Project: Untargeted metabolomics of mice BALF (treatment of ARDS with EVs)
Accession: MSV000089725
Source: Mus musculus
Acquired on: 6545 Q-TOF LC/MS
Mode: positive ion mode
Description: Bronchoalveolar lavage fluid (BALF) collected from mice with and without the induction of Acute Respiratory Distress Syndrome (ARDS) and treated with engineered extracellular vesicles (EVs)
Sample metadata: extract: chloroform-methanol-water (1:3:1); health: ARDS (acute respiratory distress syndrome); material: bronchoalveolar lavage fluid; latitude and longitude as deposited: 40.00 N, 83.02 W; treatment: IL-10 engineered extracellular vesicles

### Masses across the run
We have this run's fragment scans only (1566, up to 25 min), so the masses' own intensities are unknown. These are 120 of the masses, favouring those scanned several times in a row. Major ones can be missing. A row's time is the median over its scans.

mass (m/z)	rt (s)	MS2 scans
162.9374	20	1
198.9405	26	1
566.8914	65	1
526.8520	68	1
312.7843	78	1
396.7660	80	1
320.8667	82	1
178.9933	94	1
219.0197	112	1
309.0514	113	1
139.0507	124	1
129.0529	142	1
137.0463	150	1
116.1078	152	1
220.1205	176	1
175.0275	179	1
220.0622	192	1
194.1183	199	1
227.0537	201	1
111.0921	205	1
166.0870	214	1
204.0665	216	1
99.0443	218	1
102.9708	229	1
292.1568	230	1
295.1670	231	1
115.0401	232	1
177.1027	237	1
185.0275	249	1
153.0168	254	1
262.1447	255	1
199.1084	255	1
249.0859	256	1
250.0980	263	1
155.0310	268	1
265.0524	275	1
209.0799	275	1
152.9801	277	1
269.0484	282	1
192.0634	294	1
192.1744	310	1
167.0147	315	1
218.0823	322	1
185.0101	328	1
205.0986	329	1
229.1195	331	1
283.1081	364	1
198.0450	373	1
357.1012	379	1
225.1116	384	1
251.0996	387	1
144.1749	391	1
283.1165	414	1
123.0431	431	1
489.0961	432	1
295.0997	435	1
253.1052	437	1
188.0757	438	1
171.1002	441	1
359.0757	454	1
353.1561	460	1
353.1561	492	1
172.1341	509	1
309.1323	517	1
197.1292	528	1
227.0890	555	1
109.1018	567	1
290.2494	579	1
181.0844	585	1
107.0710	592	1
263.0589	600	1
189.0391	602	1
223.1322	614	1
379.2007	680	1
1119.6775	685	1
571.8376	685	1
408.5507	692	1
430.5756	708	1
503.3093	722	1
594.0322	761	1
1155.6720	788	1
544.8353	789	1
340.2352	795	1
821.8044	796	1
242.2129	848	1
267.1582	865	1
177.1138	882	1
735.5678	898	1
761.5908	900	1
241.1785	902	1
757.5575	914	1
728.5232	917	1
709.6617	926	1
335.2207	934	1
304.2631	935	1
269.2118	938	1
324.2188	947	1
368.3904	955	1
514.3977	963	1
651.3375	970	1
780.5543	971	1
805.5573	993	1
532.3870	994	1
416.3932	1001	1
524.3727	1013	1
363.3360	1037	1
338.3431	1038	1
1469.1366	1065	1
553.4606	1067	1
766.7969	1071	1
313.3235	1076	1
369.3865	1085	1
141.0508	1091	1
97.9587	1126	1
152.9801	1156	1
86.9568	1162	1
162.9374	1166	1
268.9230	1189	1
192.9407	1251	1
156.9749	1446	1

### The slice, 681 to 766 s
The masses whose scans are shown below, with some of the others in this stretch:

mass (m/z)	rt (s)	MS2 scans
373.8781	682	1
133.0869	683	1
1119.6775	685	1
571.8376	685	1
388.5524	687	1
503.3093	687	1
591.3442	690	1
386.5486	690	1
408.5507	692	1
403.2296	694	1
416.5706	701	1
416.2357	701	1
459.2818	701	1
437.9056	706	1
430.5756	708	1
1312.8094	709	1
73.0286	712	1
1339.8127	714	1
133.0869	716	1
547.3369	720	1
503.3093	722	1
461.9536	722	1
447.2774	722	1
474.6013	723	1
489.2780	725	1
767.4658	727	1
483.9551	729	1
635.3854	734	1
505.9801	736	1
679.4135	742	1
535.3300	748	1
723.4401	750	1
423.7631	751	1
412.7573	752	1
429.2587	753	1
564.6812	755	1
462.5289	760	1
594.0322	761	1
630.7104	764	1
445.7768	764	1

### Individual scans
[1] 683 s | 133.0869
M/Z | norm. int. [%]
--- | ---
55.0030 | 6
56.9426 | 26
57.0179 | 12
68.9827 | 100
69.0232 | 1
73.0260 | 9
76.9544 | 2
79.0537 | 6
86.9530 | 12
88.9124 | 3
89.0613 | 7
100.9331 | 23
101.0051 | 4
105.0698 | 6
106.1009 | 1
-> Ion formula probably C6H13O3+. The call may need more than this one scan. Much of the strong signal is not assigned to this ion.

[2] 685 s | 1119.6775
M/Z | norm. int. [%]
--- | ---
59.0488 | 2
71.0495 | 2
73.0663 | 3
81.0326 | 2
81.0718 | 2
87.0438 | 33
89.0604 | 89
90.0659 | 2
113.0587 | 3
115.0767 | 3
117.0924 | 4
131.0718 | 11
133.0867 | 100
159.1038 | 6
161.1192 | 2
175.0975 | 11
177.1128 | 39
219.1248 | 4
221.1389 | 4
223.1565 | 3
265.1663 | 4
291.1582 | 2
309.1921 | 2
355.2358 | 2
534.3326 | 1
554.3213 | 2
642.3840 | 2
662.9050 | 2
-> No confident formula. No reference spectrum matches.

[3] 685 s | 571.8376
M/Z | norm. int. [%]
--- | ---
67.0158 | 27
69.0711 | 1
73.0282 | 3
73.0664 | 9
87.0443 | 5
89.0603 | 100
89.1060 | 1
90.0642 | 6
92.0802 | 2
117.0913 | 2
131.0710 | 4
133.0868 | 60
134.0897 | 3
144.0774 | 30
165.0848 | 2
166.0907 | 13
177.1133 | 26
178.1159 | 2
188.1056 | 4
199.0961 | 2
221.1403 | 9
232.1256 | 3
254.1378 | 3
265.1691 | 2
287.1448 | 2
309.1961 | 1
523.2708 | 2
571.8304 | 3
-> No confident formula. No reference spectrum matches.

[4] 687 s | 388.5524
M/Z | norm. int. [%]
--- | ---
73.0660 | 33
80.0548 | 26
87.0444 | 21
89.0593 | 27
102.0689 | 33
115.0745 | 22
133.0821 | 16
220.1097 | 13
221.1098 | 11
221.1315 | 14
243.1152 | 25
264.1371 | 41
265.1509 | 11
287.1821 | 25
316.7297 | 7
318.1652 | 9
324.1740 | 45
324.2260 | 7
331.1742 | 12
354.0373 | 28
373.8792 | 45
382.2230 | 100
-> No confident formula. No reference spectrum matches.

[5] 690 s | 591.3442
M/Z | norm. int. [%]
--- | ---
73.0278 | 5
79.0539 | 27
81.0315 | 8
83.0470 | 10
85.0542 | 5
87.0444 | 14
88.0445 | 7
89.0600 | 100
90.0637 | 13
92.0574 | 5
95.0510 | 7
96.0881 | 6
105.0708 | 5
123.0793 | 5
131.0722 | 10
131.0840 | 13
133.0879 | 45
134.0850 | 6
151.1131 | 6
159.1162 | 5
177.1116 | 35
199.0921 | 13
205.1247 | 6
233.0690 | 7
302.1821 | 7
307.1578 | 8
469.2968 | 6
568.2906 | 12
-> No confident formula. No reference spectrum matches.

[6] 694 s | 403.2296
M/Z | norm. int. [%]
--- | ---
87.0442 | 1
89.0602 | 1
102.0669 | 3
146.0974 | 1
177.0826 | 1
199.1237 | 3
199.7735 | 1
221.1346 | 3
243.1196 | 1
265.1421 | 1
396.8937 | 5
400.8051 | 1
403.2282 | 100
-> No confident formula. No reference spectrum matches.

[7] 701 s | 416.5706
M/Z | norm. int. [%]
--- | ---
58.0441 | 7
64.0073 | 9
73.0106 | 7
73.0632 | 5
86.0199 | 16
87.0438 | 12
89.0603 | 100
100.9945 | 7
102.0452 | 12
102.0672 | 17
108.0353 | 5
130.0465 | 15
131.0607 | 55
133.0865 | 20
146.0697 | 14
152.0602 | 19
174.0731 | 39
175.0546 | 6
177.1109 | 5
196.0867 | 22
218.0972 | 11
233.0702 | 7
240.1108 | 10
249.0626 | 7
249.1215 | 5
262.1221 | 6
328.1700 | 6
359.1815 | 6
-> No confident formula. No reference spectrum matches.

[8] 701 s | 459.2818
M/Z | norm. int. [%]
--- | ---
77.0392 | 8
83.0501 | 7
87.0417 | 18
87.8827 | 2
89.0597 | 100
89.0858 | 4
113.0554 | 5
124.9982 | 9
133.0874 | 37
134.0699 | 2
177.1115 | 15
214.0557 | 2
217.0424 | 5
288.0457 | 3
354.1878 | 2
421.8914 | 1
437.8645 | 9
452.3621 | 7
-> Likely decaethylene glycol, OCCOCCOCCOCCOCCOCCOCCOCCOCCOCCO or a close isomer (C20H42O11, [M+H]+). (p = 0.85).
Peak formulas, by exact mass: 77.0392: C6H5+; 83.0501: C5H7O+; 89.0597: C4H9O2+; 133.0874: C6H13O3+; 177.1115: C8H17O4+
Ranked candidates for C20H42O11 [M+H]+: decaethylene glycol, OCCOCCOCCOCCOCCOCCOCCOCCOCCOCCO (44%); not listed (56%)

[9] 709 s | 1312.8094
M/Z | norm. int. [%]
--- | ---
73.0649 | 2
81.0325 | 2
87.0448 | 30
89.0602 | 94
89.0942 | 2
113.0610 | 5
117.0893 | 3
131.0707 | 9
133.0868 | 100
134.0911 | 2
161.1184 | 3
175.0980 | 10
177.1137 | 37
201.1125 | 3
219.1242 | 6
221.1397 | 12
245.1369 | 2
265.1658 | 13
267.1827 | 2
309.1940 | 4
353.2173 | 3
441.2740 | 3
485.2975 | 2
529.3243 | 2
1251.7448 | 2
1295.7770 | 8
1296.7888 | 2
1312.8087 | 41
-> [M+NH4]+ of C58H118O30; best candidate, uncertain: OCCOCCOCCOCCOCCOCCOCCOCCOCCOCCOCCOCCOCCOCCOCCOCCOCCOCCOCCOCCOCCOCCOCCOCCOCCOCCOCCOCCOCCO. (p = 0.52).
Peak formulas, by exact mass: 87.0448: C4H7O2+; 89.0602: C4H9O2+; 113.0610: C6H9O2+; 131.0707: C6H11O3+; 133.0868: C6H13O3+; 175.0980: C8H15O4+; 177.1137: C8H17O4+; 219.1242: C10H19O5+; 221.1397: C10H21O5+; 265.1658: C12H25O6+; 1295.7770: C58H119O30+ (NH3 lost); 1312.8087: precursor
Ranked candidates for C58H118O30 [M+NH4]+: OCCOCCOCCOCCOCCOCCOCCOCCOCCOCCOCCOCCOCCOCCOCCOCCOCCOCCOCCOCCOCCOCCOCCOCCOCCOCCOCCOCCOCCO (52%); not listed (48%)

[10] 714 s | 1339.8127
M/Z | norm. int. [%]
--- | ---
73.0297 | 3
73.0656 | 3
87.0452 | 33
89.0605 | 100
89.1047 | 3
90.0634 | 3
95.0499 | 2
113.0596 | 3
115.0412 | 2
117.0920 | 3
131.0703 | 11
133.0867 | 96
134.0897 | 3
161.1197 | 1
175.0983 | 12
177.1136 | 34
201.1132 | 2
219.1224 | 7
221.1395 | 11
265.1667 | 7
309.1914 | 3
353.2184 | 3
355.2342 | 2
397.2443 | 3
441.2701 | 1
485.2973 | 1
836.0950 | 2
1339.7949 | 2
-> Tentatively OCCOCCOCCOCCOCCOCCOCCOCCOCCOCCOCCOCCOCCOCCOCCOCCOCCOCCOCCOCCOCCOCCOCCOCCOCCOCCOCCOCCOCCOCCO or a related isomer (C60H122O31, [M+H]+). (p = 0.51).
Peak formulas, by exact mass: 87.0452: C4H7O2+; 89.0605: C4H9O2+; 131.0703: C6H11O3+; 133.0867: C6H13O3+; 175.0983: C8H15O4+; 177.1136: C8H17O4+; 219.1224: C10H19O5+; 221.1395: C10H21O5+; 265.1667: C12H25O6+; 1339.7949: precursor

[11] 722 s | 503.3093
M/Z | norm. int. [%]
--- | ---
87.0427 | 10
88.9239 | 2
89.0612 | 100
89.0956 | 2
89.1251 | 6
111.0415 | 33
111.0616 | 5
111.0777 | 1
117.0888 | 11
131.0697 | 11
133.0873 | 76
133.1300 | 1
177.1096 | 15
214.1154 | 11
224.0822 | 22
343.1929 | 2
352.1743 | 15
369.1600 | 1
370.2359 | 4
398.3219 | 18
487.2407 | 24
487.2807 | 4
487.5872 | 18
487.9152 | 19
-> Likely undecaethylene glycol, OCCOCCOCCOCCOCCOCCOCCOCCOCCOCCOCCO (C22H46O12, [M+H]+). (p = 0.76).
Peak formulas, by exact mass: 89.0612: C4H9O2+ (*CCOCCO); 131.0697: C6H11O3+; 133.0873: C6H13O3+ (*CCOCCOCCO)
Ranked candidates for C22H46O12 [M+H]+: undecaethylene glycol, OCCOCCOCCOCCOCCOCCOCCOCCOCCOCCOCCO (76%); not listed (24%)

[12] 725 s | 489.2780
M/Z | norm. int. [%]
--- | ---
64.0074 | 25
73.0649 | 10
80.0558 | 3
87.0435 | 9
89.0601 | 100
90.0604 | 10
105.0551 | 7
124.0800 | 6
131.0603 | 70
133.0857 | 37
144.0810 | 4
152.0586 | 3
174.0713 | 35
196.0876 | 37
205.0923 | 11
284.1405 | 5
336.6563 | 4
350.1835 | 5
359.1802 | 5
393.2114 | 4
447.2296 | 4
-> No confident formula. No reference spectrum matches.

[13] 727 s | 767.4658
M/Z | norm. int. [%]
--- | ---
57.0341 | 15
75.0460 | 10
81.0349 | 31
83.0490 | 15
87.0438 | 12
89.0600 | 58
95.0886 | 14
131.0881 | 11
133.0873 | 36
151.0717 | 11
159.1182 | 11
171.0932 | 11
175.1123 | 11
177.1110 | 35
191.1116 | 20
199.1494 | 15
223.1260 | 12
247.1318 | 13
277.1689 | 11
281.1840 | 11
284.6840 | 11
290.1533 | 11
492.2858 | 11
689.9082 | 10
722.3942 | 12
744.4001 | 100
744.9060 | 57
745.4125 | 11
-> Ion formula probably C34H71O18+.

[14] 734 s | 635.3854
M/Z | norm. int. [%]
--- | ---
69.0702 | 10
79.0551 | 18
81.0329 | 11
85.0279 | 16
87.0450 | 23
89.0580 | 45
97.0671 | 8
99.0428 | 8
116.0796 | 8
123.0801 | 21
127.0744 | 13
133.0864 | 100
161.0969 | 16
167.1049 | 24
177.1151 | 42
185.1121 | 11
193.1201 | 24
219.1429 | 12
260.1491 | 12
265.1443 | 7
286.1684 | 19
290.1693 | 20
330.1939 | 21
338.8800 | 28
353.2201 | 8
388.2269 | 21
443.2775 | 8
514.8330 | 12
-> Ion formula probably C28H59O15+. This scan alone may not settle the call.

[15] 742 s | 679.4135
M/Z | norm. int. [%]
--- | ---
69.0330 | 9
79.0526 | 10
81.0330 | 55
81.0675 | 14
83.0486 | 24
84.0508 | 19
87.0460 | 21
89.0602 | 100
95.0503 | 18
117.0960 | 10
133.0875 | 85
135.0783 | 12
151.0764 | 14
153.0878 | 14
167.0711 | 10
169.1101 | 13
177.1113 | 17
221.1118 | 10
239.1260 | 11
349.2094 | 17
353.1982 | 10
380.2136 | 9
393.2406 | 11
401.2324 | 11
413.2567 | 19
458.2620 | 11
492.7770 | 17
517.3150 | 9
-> Ion formula probably C30H63O16+. The call may need more than this one scan. (p = 0.53).
Peak formulas, by exact mass: 69.0330: C4H5O+; 81.0330: C5H5O+; 83.0486: C5H7O+; 89.0602: C4H9O2+; 95.0503: C6H7O+; 133.0875: C6H13O3+; 151.0764: C9H11O2+; 167.0711: C9H11O3+; 177.1113: C8H17O4+; 353.1982: C19H29O6+

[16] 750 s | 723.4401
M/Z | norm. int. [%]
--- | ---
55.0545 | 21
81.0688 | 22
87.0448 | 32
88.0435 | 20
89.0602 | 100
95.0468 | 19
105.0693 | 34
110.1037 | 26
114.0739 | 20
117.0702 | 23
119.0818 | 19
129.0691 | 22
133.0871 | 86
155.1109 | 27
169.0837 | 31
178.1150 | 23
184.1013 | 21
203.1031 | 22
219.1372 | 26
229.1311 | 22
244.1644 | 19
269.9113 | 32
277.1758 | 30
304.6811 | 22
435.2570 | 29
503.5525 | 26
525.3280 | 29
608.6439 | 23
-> Ion formula probably C32H67O17+. This scan alone may not settle the call. Much of the strong signal is not assigned to this ion.

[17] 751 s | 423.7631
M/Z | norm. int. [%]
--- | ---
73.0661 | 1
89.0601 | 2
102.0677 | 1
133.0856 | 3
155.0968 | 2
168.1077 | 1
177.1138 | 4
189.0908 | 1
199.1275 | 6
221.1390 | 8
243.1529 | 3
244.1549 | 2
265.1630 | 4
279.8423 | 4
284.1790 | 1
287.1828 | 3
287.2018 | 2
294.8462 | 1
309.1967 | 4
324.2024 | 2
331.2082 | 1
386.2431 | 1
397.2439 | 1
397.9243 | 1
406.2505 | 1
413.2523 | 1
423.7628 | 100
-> No confident formula. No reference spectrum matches.

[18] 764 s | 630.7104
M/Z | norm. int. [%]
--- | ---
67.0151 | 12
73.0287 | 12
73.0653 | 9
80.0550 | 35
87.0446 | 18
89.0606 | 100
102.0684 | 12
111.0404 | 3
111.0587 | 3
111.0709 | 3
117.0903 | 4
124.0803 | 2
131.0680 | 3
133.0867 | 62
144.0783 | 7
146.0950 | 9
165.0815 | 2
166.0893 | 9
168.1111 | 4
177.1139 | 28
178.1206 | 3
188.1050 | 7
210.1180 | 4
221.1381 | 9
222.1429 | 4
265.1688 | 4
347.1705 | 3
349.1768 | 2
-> No confident formula. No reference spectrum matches.

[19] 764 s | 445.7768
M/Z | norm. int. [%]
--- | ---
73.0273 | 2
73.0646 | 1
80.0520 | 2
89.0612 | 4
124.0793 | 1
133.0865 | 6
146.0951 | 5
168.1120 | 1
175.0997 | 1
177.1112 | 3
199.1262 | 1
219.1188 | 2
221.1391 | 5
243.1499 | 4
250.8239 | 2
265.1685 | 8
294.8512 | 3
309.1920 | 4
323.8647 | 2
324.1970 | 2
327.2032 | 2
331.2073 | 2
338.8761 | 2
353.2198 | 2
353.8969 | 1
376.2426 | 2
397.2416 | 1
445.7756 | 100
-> No confident formula. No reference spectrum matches.

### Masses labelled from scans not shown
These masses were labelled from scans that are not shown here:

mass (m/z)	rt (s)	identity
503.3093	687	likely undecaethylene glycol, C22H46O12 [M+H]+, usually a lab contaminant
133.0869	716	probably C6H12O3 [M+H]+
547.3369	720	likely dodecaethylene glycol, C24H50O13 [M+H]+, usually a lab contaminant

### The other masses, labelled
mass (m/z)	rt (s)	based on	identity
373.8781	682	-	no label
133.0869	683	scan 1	tentatively C6H13O3+ (the spectrum may be mixed)
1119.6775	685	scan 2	no label
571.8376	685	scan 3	no label
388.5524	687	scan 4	no label
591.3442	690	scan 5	no label
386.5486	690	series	likely an ethoxylated polymer, one of a series 44.026 Da apart in neutral mass
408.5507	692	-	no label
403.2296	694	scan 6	no label
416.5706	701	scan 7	no label
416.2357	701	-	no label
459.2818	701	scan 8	likely decaethylene glycol or an isomer, C20H42O11 [M+H]+, usually a lab contaminant
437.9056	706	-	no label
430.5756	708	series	likely an ethoxylated polymer, one of a series 44.026 Da apart in neutral mass
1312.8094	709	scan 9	tentatively OCCOCCOCCOCCOCCOCCOCCOCCOCCOCCOCCOCCOCCOCCOCCOCCOCCOCCOCCOCCOCCOCCOCCOCCOCCOCCOCCOCCOCCO, C58H118O30 [M+NH4]+, usually a lab contaminant
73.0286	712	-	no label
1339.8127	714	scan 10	tentatively OCCOCCOCCOCCOCCOCCOCCOCCOCCOCCOCCOCCOCCOCCOCCOCCOCCOCCOCCOCCOCCOCCOCCOCCOCCOCCOCCOCCOCCOCCO or an isomer, C60H122O31 [M+H]+, usually a lab contaminant
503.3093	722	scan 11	likely undecaethylene glycol, C22H46O12 [M+H]+, usually a lab contaminant
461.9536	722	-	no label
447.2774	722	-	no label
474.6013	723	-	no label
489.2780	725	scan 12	no label
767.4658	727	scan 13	tentatively C34H71O18+
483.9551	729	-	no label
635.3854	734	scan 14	tentatively C28H59O15+
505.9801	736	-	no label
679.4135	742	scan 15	tentatively C30H63O16+
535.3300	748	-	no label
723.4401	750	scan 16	tentatively C32H67O17+ (the spectrum may be mixed)
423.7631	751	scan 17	no label
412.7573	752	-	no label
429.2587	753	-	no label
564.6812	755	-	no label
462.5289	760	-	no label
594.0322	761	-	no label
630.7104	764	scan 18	no label
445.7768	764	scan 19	no label